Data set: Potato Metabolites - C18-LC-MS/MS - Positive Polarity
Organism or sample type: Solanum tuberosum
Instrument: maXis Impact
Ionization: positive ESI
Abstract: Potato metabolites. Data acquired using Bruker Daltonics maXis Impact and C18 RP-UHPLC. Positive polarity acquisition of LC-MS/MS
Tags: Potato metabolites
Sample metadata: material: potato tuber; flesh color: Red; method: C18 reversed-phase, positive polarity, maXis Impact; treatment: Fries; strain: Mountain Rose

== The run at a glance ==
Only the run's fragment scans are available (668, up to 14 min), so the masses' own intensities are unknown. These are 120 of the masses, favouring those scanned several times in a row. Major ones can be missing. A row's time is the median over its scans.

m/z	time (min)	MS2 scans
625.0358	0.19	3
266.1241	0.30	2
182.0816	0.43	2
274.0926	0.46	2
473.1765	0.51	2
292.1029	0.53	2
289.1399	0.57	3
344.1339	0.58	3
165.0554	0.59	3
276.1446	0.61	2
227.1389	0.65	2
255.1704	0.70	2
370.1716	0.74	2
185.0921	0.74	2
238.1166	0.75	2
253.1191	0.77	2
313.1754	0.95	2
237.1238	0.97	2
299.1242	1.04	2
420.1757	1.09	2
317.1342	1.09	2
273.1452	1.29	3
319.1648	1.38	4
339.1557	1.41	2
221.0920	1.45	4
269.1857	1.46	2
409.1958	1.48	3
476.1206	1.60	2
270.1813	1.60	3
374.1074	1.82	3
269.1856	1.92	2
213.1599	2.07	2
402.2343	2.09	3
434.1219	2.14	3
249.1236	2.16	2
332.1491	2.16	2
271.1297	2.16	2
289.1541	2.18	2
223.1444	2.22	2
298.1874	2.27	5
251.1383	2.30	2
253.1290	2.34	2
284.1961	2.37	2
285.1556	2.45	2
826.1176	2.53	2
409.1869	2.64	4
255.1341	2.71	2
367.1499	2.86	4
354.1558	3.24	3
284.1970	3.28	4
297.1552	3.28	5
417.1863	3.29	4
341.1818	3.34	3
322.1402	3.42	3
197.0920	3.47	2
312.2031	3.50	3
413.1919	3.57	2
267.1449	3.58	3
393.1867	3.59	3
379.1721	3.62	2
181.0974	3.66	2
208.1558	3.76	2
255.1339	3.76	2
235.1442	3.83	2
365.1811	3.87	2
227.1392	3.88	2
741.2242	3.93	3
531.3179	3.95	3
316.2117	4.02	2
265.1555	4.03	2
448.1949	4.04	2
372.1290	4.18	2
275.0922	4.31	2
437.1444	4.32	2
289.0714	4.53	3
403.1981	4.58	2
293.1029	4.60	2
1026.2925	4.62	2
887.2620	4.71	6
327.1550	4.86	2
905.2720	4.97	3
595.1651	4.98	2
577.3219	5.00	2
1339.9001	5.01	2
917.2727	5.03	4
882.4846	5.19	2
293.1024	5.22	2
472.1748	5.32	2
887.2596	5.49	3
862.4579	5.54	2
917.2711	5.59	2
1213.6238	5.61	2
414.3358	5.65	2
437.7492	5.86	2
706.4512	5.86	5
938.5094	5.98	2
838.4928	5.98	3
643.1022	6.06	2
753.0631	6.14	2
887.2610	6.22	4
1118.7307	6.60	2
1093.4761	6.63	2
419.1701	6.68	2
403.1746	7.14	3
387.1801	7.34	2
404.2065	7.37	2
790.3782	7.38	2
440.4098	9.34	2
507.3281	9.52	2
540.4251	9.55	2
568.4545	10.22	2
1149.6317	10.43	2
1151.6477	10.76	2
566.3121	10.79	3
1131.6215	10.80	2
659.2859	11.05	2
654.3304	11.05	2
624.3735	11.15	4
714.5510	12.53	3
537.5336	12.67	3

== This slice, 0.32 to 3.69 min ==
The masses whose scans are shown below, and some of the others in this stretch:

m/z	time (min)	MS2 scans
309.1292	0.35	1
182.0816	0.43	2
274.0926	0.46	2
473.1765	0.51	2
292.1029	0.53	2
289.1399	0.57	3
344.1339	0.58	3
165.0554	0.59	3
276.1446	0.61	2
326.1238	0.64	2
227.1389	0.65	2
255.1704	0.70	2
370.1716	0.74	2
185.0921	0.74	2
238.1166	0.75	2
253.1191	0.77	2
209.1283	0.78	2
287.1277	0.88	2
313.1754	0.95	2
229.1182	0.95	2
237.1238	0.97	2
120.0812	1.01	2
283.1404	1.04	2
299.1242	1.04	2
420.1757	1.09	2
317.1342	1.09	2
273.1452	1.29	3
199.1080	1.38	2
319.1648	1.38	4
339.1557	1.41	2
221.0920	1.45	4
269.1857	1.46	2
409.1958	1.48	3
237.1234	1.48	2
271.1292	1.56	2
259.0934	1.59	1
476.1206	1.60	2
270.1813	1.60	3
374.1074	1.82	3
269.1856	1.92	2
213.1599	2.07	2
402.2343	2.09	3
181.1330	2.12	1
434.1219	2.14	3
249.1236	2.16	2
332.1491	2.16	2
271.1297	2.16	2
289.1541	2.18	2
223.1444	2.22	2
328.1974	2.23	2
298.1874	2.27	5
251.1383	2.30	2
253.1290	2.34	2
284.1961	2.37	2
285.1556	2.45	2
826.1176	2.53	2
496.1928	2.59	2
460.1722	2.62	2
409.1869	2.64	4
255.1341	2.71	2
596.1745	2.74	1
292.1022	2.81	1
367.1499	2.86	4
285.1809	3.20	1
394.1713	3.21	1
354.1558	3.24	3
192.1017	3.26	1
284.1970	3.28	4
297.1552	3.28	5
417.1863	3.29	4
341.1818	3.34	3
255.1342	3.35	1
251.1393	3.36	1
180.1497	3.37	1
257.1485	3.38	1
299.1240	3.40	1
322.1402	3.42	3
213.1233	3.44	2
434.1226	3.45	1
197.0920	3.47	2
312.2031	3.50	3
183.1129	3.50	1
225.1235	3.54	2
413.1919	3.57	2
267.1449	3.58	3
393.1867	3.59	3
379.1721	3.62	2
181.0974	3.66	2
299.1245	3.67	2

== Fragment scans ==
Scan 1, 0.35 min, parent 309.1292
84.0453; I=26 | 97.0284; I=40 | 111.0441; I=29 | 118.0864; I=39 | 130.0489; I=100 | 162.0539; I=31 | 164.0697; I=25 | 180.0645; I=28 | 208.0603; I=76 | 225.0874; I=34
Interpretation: [M+H]+ of C11H20N2O8; best candidate, uncertain: NC(=O)CCC(NCC(=O)C(O)C(O)C(O)CO)C(=O)O. (p = 0.51). Class: Carboxylic acids and derivatives.
Fragment ions:
- m/z 84.0453 C4H6NO+
- m/z 97.0284 C5H5O2+
- m/z 111.0441 C6H7O2+
- m/z 118.0864 C5H12NO2+
- m/z 130.0489 C5H8NO3+
- m/z 162.0539 C9H8NO2+
- m/z 164.0697 C9H10NO2+
- m/z 180.0645 C9H10NO3+
- m/z 208.0603 C10H10NO4+
- m/z 225.0874 C10H13N2O4+
Candidates for C11H20N2O8 [M+H]+, with the chance of each:
- NC(=O)CCC(NCC(=O)C(O)C(O)C(O)CO)C(=O)O, p=51%
- none of these, p=49%

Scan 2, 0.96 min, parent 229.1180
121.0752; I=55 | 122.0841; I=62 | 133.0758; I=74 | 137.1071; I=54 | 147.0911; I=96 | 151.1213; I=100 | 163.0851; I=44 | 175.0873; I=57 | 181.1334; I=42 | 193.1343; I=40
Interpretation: Ion C10H17N2O4+, likely [M+H]+ of C10H16N2O4; structure open. (p = 0.95). Class: Diazines.
Fragment ions:
- m/z 121.0752 C7H9N2+
- m/z 122.0841 C7H10N2+•
- m/z 133.0758 C8H9N2+
- m/z 137.1071 C8H13N2+ (C2H4O4 lost)
- m/z 147.0911 C9H11N2+
- m/z 175.0873 C10H11N2O+ (3 H2O lost)
Candidates for C10H16N2O4 [M+H]+, with the chance of each:
- 1-(5,6-dimethylpyrazin-2-yl)butane-1,2,3,4-tetrol, Cc1ncc(C(O)C(O)C(O)CO)nc1C, p=11%
- 1-(5-ethylpyrazin-2-yl)butane-1,2,3,4-tetrol, CCc1cnc(C(O)C(O)C(O)CO)cn1, p=5%
- none of these, p=84%

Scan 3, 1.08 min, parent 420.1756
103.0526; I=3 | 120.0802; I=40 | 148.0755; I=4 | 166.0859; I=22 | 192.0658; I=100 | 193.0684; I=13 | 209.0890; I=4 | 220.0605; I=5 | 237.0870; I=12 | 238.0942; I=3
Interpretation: By mass alone: 120.0802 C8H10N+. Tentative formulas, best first: C20H26N3O7+, score 0.30.

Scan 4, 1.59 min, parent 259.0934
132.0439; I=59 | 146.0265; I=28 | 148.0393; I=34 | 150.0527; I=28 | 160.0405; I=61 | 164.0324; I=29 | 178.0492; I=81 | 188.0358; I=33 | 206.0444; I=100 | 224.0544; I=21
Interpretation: Ion formula C10H15N2O6+; adduct and structure open. This scan alone may not settle the call.

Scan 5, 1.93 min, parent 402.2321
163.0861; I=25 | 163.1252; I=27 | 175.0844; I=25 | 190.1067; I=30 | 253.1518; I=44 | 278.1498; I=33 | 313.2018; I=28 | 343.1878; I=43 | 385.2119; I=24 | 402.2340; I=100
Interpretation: Tentative composition C17H32N5O6+. This scan alone may not settle the call. (p = 0.72).
Fragment ions:
- m/z 163.0861 C9H11N2O+
- m/z 190.1067 C8H16NO4+
- m/z 278.1498 C14H20N3O3+
- m/z 313.2018 C15H27N3O4+•
- m/z 343.1878 C16H27N2O6+ (CH5N3 lost)
- m/z 402.2340 C17H32N5O6+ (precursor)

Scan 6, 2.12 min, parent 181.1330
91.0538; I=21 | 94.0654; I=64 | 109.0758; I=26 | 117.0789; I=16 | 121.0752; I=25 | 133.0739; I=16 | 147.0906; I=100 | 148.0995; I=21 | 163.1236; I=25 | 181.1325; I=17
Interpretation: Ion C10H17N2O+, likely [M+H]+ of C10H16N2O; structure open. (p = 0.83).
Fragment ions:
- m/z 91.0538 C7H7+ (C3H10N2O lost)
- m/z 94.0654 C6H8N+ (C4H9NO lost)
- m/z 109.0758 C6H9N2+ (C4H8O lost)
- m/z 121.0752 C7H9N2+ (C3H8O lost)
- m/z 147.0906 C9H11N2+
- m/z 148.0995 C9H12N2+•
- m/z 163.1236 C10H15N2+ (H2O lost)
- m/z 181.1325 C10H17N2O+ (precursor)

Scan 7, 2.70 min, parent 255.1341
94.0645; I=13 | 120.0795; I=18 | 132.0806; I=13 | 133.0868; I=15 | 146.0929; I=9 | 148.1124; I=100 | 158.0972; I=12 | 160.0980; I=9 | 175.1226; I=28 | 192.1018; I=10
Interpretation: Ion C12H19N2O4+, likely [M+H]+ of C12H18N2O4; structure open. (p = 0.87).
Fragment ions:
- m/z 94.0645 C6H8N+
- m/z 120.0795 C8H10N+
- m/z 132.0806 C9H10N+
- m/z 133.0868 C6H13O3+
- m/z 148.1124 C10H14N+
- m/z 158.0972 C11H12N+
- m/z 175.1226 C11H15N2+ (CH4O4 lost)
- m/z 192.1018 C11H14NO2+ (CH5NO2 lost)

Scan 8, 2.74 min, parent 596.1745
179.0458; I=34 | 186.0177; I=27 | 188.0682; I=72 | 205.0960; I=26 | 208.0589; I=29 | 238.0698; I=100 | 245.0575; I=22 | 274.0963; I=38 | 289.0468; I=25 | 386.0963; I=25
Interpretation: No annotation.

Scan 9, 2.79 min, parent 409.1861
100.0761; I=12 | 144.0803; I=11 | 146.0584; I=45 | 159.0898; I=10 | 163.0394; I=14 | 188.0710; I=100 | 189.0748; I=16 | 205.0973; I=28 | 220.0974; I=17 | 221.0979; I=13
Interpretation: Ion C22H25N4O4+, likely [M+H]+ of C22H24N4O4; structure open. (p = 0.83).
Fragment ions:
- m/z 100.0761 C5H10NO+
- m/z 144.0803 C10H10N+
- m/z 163.0394 C9H7O3+
- m/z 188.0710 C11H10NO2+
- m/z 205.0973 C11H13N2O2+
- m/z 220.0974 C12H14NO3+

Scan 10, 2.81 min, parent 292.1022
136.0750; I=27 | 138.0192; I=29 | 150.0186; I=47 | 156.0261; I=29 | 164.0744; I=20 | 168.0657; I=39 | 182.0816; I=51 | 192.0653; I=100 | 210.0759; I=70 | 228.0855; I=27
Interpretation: Tentative composition C11H18NO8+. (p = 0.82).
Fragment ions:
- m/z 136.0750 C8H10NO+
- m/z 138.0192 C6H4NO3+
- m/z 150.0186 C7H4NO3+
- m/z 168.0657 C8H10NO3+
- m/z 182.0816 C9H12NO3+
- m/z 192.0653 C10H10NO3+
- m/z 210.0759 C10H12NO4+
- m/z 228.0855 C10H14NO5+ (CH2O2 + H2O lost)
Candidates for C11H17NO8 [M+H]+, with the chance of each:
- neodysiherbaine A, NC(CC1(C(=O)O)CC2OCC(O)C(O)C2O1)C(=O)O, p=14%
- N-Fructosyl pyroglutamate, O=C(O)C1CCC(=O)N1CC1(O)OC(CO)C(O)C1O, p=4%
- CC(CC(=O)O)C(NC(CCC(=O)O)C(=O)O)C(=O)O (in silico), p=3%
- none of these, p=79%

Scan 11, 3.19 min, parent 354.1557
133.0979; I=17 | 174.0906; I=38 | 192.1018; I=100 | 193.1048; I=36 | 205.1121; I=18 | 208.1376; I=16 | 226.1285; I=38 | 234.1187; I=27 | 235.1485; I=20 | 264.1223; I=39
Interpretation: Precursor loses C6H10O5 to 192.1018, C6H12O6 to 174.0906.

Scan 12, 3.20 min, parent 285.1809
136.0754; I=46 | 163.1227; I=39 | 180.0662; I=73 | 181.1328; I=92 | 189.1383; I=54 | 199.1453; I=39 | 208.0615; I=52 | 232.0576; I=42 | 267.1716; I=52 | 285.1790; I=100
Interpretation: Tentative composition C14H25N2O4+. This scan alone may not settle the call. (p = 0.72).
Fragment ions:
- m/z 136.0754 C8H10NO+
- m/z 163.1227 C10H15N2+
- m/z 181.1328 C10H17N2O+
- m/z 189.1383 C12H17N2+
- m/z 199.1453 C10H19N2O2+ (C4H6O2 lost)
- m/z 267.1716 C14H23N2O3+ (H2O lost)
- m/z 285.1790 C14H25N2O4+ (precursor)

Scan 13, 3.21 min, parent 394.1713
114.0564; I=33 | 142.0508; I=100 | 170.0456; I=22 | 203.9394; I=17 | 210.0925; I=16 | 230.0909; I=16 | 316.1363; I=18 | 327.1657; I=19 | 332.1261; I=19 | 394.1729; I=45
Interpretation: No annotation.

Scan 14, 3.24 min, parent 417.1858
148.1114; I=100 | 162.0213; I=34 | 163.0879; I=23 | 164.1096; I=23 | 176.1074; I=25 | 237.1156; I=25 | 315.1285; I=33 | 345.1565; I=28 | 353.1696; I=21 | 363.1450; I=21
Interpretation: Precursor loses CH2O2 + H2O to 353.1696.

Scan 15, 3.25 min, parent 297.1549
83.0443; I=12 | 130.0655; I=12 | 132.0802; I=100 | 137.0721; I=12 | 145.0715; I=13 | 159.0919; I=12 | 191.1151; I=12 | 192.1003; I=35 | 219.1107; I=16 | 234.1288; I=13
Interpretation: By mass alone: 132.0802 C9H10N+, 130.0655 C9H8N+.

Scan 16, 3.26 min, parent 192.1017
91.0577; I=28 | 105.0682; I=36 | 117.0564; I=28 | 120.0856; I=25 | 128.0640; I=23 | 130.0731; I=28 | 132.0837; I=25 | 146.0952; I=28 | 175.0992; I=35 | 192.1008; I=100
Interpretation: Ion formula C11H14NO2+; adduct and structure open. Some main peaks are unassigned, so the spectrum may be mixed.

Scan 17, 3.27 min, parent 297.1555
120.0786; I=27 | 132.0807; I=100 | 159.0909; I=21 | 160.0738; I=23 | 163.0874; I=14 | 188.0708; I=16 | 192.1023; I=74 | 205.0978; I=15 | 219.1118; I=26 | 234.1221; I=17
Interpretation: Tentative formulas, best first: C13H21N4O4+, score 0.75. Top candidate: [M+H]+ of C13H20N4O4. Assuming C13H21N4O4+: peaks explained: 234.1221 C12H16N3O2+, 219.1118 C12H15N2O2+, 205.0978 C11H13N2O2+, 192.1023 C11H14NO2+, 188.0708 C11H10NO2+, 163.0874 C9H11N2O+, 159.0909 C10H11N2+, 132.0807 C9H10N+.

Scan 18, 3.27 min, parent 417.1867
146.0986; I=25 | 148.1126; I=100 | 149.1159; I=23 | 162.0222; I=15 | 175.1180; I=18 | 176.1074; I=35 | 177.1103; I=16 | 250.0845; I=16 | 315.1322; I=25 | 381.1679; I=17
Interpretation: By mass alone: 148.1126 C10H14N+.

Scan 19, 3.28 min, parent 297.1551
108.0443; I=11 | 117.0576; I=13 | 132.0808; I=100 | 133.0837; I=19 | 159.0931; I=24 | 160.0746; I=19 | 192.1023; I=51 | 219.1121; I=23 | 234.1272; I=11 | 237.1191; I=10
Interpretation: Tentative composition C13H21N4O4+. (p = 0.58).
Fragment ions:
- m/z 108.0443 C6H6NO+
- m/z 117.0576 C8H7N+•
- m/z 132.0808 C9H10N+
- m/z 160.0746 C10H10NO+
- m/z 192.1023 C11H14NO2+
- m/z 219.1121 C12H15N2O2+ (CH6N2O2 lost)
Candidates for C13H20N4O4 [M+H]+, with the chance of each:
- COC(=O)C(CCCNC(=N)N)n1c(C=O)ccc1CO (in silico), p=15%
- none of these, p=85%

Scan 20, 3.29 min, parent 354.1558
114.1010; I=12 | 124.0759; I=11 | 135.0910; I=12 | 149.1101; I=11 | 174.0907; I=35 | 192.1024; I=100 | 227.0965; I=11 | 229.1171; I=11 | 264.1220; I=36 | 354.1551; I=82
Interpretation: Precursor loses C6H10O5 to 192.1024, C6H12O6 to 174.0907.

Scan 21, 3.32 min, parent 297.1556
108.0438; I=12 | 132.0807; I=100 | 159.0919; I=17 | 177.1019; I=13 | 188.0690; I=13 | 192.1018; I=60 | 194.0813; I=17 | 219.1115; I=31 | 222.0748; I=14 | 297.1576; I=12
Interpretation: By mass alone: 132.0807 C9H10N+. Tentative formulas, best first: C13H21N4O4+, score 0.42.

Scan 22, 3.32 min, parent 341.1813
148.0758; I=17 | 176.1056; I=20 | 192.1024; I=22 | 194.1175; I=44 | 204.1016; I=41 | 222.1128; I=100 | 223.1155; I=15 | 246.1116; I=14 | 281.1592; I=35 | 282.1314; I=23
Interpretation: Precursor loses C2H4O2 to 281.1592. Tentative formulas, best first: C15H25N4O5+, score 0.42.

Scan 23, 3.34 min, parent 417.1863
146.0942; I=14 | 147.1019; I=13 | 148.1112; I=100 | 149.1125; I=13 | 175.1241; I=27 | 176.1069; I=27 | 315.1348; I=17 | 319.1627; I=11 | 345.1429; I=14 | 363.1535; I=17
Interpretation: Precursor loses 3 H2O to 363.1535.

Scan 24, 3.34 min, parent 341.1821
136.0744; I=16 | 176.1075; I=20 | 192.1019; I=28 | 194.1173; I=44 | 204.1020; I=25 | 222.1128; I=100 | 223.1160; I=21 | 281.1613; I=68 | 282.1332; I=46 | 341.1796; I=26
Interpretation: Precursor loses C2H4O2 to 281.1613.

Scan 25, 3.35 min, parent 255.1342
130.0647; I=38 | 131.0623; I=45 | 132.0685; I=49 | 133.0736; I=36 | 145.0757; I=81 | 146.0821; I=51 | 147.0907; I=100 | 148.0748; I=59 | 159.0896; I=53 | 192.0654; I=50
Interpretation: Tentative composition C12H19N2O4+. (p = 0.68).
Fragment ions:
- m/z 130.0647 C9H8N+
- m/z 132.0685 C8H8N2+•
- m/z 145.0757 C9H9N2+
- m/z 146.0821 C6H12NO3+
- m/z 147.0907 C9H11N2+
- m/z 148.0748 C9H10NO+
- m/z 192.0654 C10H10NO3+

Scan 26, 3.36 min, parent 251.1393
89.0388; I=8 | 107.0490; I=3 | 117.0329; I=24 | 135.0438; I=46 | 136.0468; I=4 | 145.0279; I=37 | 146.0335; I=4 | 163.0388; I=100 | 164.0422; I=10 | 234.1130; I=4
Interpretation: [M+H]+ of C13H18N2O3, probably Caffeoyl putrescin, NCCCCNC(=O)C=Cc1ccc(O)c(O)c1. (p = 0.88). Class: Cinnamic acids and derivatives.
Fragment ions:
- m/z 89.0388 C7H5+
- m/z 117.0329 C8H5O+
- m/z 135.0438 C8H7O2+ (*C=Cc1ccc(O)c(O)c1)
- m/z 163.0388 C9H7O3+ caffeoyl acylium
Candidates for C13H18N2O3 [M+H]+, with the chance of each:
- Caffeoyl putrescin, NCCCCNC(=O)C=Cc1ccc(O)c(O)c1, p=88%
- none of these, p=12%

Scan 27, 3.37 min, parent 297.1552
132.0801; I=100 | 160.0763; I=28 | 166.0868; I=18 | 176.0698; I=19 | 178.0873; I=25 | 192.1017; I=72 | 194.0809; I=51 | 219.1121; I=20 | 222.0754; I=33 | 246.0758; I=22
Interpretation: Tentative formulas, best first: C13H21N4O4+, score 0.72. Top candidate: [M+H]+ of C13H20N4O4. Assuming C13H21N4O4+: fragment formulas: 222.0754 C11H12NO4+, 219.1121 C12H15N2O2+, 194.0809 C10H12NO3+, 192.1017 C11H14NO2+, 178.0873 C10H12NO2+, 176.0698 C10H10NO2+, 166.0868 C9H12NO2+, 160.0763 C10H10NO+, 132.0801 C9H10N+.

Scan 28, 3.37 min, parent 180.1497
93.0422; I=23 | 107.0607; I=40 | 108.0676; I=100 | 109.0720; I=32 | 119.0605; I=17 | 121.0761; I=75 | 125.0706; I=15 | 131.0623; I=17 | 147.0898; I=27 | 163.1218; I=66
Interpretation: Ion C10H18N3+, likely [M+H]+ of C10H17N3; structure open. (p = 0.81).
Fragment ions:
- m/z 107.0607 C6H7N2+ (C4H11N lost)
- m/z 108.0676 C6H8N2+•
- m/z 121.0761 C7H9N2+ (C3H9N lost)
- m/z 163.1218 C10H15N2+ (NH3 lost)

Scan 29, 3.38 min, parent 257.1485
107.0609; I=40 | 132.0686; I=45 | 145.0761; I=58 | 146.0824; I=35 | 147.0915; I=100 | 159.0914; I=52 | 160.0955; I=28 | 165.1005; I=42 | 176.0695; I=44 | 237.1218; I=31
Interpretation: Ion C12H21N2O4+, likely [M+H]+ of C12H20N2O4; structure open. (p = 0.79).
Fragment ions:
- m/z 107.0609 C6H7N2+
- m/z 132.0686 C8H8N2+•
- m/z 145.0761 C9H9N2+
- m/z 147.0915 C9H11N2+
- m/z 159.0914 C10H11N2+
- m/z 160.0955 C7H14NO3+ (C5H7NO lost)
- m/z 176.0695 C10H10NO2+

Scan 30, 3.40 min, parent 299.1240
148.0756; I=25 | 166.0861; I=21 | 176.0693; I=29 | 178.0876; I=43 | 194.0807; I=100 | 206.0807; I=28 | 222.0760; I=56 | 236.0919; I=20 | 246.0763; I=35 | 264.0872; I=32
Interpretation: Tentative composition C13H19N2O6+. (p = 0.81).
Fragment ions:
- m/z 148.0756 C9H10NO+
- m/z 166.0861 C9H12NO2+
- m/z 176.0693 C10H10NO2+
- m/z 194.0807 C10H12NO3+
- m/z 206.0807 C11H12NO3+ (C2H7NO3 lost)
- m/z 222.0760 C11H12NO4+ (C2H7NO2 lost)
- m/z 236.0919 C12H14NO4+ (CH5NO2 lost)
- m/z 246.0763 C13H12NO4+ (2 H2O + NH3 lost)
- m/z 264.0872 C13H14NO5+ (H2O + NH3 lost)

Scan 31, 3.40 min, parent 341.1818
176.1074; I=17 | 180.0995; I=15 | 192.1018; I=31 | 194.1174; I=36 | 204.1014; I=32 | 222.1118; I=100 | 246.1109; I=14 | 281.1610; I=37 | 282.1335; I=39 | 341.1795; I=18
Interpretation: Precursor loses C2H4O2 to 281.1610. Tentative formulas, best first: C15H25N4O5+, score 0.44.

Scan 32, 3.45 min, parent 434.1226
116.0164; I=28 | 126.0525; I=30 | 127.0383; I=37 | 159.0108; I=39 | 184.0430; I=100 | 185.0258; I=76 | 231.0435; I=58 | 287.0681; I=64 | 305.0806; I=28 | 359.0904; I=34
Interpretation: Ion C16H24N3O9S+, likely [M+H]+ of C16H23N3O9S; structure open. (p = 0.84). Class: Carboxylic acids and derivatives. This scan alone may not settle the call.
Fragment ions:
- m/z 116.0164 C4H6NOS+
- m/z 127.0383 C6H7O3+
- m/z 159.0108 C6H7O3S+
- m/z 184.0430 C8H10NO2S+
- m/z 185.0258 C8H9O3S+
- m/z 231.0435 C8H11N2O4S+
- m/z 305.0806 C11H17N2O6S+
- m/z 359.0904 C14H19N2O7S+ (C2H5NO2 lost)

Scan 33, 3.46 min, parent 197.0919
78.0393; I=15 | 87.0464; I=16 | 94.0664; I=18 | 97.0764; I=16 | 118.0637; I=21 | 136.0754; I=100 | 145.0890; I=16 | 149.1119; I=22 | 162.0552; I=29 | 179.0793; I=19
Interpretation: Ion C9H13N2O3+, likely [M+H]+ of C9H12N2O3; structure open. Some main peaks are unassigned, so the spectrum may be mixed.

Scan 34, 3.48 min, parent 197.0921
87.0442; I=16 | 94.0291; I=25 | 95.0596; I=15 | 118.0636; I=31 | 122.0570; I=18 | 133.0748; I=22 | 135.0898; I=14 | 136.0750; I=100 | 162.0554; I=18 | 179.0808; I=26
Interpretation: Ion C9H13N2O3+, likely [M+H]+ of C9H12N2O3; structure open. (p = 0.72).
Fragment ions:
- m/z 87.0442 C4H7O2+
- m/z 94.0291 C5H4NO+
- m/z 95.0596 C5H7N2+
- m/z 133.0748 C8H9N2+ (CH2O2 + H2O lost)
- m/z 136.0750 C8H10NO+ (CH3NO2 lost)
- m/z 162.0554 C9H8NO2+ (H2O + NH3 lost)
- m/z 179.0808 C9H11N2O2+ (H2O lost)

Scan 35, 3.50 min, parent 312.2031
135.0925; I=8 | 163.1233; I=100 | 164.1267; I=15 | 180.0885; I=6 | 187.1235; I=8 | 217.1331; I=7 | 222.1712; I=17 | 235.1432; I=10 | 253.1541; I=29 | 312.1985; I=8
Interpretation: No annotation.

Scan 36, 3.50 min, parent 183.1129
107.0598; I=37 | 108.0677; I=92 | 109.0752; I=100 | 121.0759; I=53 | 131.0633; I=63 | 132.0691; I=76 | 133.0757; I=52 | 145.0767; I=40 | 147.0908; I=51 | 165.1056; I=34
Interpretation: Ion C9H15N2O2+, likely [M+H]+ of C9H14N2O2; structure open. (p = 0.92). Class: Diazines.
Fragment ions:
- m/z 107.0598 C6H7N2+ (C3H8O2 lost)
- m/z 108.0677 C6H8N2+•
- m/z 109.0752 C6H9N2+ (C3H6O2 lost)
- m/z 121.0759 C7H9N2+ (C2H6O2 lost)
- m/z 132.0691 C8H8N2+•
- m/z 133.0757 C8H9N2+
- m/z 147.0908 C9H11N2+ (2 H2O lost)

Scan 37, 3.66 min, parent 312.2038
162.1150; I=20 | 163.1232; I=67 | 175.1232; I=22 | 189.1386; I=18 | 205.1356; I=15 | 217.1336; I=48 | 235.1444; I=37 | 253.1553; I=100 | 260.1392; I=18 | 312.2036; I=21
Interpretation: Tentative composition C14H26N5O3+. (p = 0.59).
Fragment ions:
- m/z 162.1150 C10H14N2+•
- m/z 163.1232 C10H15N2+
- m/z 175.1232 C11H15N2+
- m/z 189.1386 C12H17N2+
- m/z 217.1336 C13H17N2O+
- m/z 235.1444 C13H19N2O2+ (CH7N3O lost)
- m/z 253.1553 C13H21N2O3+ (CH5N3 lost)
- m/z 312.2036 C14H26N5O3+ (precursor)

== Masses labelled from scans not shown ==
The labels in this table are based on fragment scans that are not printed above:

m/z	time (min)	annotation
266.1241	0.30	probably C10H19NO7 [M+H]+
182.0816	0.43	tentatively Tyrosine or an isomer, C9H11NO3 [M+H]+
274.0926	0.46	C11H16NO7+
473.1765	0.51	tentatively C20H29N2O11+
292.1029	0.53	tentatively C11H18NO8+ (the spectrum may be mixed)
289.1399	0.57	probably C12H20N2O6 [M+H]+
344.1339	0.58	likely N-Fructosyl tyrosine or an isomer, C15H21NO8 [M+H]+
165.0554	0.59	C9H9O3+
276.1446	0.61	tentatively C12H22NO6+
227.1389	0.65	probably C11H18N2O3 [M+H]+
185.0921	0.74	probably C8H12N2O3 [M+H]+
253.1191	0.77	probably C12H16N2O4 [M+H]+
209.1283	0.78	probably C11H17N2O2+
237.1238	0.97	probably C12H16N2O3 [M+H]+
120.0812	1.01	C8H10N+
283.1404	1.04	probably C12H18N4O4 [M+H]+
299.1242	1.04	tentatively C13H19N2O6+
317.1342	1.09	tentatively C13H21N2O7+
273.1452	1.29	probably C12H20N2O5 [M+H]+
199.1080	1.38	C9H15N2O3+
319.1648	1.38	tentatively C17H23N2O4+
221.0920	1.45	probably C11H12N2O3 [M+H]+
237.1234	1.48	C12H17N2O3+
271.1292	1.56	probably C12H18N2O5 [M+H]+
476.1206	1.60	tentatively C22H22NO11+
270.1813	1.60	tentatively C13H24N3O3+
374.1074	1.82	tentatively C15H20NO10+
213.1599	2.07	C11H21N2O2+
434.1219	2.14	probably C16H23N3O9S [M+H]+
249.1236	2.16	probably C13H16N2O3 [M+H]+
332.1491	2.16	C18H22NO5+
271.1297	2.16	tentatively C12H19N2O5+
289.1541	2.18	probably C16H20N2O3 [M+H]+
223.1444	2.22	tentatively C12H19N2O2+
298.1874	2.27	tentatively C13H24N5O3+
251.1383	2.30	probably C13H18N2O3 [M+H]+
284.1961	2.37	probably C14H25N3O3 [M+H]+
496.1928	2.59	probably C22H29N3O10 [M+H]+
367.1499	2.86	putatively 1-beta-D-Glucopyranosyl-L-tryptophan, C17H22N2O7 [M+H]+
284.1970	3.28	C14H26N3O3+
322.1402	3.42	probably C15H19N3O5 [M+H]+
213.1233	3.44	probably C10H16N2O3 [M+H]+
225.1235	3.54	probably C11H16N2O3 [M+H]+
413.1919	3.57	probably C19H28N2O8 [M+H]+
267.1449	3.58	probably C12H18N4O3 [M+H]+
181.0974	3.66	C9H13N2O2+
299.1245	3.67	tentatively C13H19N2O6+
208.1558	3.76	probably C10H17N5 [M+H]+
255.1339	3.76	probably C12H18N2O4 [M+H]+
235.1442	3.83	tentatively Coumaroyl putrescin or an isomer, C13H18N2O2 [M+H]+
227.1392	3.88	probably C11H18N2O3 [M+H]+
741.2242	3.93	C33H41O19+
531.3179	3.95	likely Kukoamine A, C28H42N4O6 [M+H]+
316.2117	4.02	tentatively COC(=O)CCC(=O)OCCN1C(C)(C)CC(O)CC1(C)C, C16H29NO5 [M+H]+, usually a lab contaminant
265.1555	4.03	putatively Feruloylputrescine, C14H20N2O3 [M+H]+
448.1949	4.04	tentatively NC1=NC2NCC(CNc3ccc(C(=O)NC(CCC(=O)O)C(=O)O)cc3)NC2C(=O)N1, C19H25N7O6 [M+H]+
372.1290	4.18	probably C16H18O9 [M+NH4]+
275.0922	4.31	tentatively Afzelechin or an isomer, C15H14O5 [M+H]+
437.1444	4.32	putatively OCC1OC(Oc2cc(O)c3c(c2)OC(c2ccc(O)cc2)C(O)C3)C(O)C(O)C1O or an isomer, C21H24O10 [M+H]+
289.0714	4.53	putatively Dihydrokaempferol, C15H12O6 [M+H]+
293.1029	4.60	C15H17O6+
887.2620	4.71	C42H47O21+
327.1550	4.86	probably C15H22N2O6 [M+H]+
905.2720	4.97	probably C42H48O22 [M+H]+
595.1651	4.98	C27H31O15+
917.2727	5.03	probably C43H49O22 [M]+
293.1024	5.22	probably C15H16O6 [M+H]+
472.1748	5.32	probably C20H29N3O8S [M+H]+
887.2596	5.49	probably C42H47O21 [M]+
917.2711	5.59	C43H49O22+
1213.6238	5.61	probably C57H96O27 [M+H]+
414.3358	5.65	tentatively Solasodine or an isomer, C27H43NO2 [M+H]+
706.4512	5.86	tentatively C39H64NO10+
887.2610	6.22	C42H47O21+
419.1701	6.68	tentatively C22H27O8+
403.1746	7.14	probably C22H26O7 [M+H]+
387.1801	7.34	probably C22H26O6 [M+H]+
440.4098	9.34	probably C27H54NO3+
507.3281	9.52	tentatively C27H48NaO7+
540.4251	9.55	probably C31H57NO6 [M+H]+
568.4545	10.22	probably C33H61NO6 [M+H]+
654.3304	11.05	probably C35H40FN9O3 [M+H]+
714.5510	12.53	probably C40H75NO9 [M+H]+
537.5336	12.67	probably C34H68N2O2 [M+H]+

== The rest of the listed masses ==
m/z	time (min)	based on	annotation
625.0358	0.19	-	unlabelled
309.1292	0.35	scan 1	tentatively NC(=O)CCC(NCC(=O)C(O)C(O)C(O)CO)C(=O)O, C11H20N2O8 [M+H]+
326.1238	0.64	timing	probably [M+H-H2O]+ of the molecule that gives 344.1339 (likely N-Fructosyl tyrosine or an isomer)
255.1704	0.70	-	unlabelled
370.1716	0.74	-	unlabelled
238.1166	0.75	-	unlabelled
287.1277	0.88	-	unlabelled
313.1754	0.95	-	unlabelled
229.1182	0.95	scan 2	probably C10H16N2O4 [M+H]+
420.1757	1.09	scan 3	unlabelled
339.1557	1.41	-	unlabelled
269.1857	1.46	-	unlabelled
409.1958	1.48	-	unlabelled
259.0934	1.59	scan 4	probably C10H15N2O6+
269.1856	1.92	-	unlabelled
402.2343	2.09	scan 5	tentatively C17H32N5O6+
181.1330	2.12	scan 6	probably C10H16N2O [M+H]+
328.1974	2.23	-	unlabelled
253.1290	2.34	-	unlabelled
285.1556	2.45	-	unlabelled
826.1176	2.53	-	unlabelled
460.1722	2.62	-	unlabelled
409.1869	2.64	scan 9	probably C22H24N4O4 [M+H]+
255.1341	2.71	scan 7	probably C12H18N2O4 [M+H]+
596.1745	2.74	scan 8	unlabelled
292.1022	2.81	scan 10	tentatively C11H18NO8+
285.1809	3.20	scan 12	tentatively C14H25N2O4+
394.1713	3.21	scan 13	unlabelled
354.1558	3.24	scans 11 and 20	unlabelled
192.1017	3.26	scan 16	probably C11H14NO2+ (the spectrum may be mixed)
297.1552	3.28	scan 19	tentatively C13H21N4O4+
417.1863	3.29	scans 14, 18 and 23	unlabelled
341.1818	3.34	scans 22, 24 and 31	unlabelled
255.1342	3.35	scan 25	tentatively C12H19N2O4+
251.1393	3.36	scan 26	likely Caffeoyl putrescin, C13H18N2O3 [M+H]+
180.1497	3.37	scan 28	probably C10H17N3 [M+H]+
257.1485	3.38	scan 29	probably C12H20N2O4 [M+H]+
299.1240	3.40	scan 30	tentatively C13H19N2O6+
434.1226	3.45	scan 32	probably C16H23N3O9S [M+H]+
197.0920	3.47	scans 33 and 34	probably C9H12N2O3 [M+H]+ (the spectrum may be mixed)
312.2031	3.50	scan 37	tentatively C14H26N5O3+
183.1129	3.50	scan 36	probably C9H14N2O2 [M+H]+
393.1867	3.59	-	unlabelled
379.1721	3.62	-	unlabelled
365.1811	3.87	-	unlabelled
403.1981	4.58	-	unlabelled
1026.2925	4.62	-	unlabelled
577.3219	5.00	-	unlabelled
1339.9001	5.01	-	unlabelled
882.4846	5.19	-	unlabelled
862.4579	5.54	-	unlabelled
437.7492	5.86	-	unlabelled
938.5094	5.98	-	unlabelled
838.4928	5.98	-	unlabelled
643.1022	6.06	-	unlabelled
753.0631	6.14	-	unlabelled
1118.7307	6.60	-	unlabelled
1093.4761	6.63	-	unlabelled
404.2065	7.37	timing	probably [M+NH4]+ of the molecule that gives 387.1801 (C22H26O6)
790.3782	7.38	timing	probably [2M+NH4]+ of the molecule that gives 387.1801 (C22H26O6)
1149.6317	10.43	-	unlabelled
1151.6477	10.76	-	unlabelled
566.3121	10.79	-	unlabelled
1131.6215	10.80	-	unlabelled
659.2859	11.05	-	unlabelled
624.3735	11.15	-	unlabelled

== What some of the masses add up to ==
- At 0.58 min, 2 masses probably come from one molecule, likely N-Fructosyl tyrosine or an isomer (C15H21NO8): 344.1339 [M+H]+ and 326.1238 [M+H-H2O]+.
- At 7.34 min, 3 masses probably come from one molecule, C22H26O6: 387.1801 [M+H]+, 404.2065 [M+NH4]+ and 790.3782 [2M+NH4]+.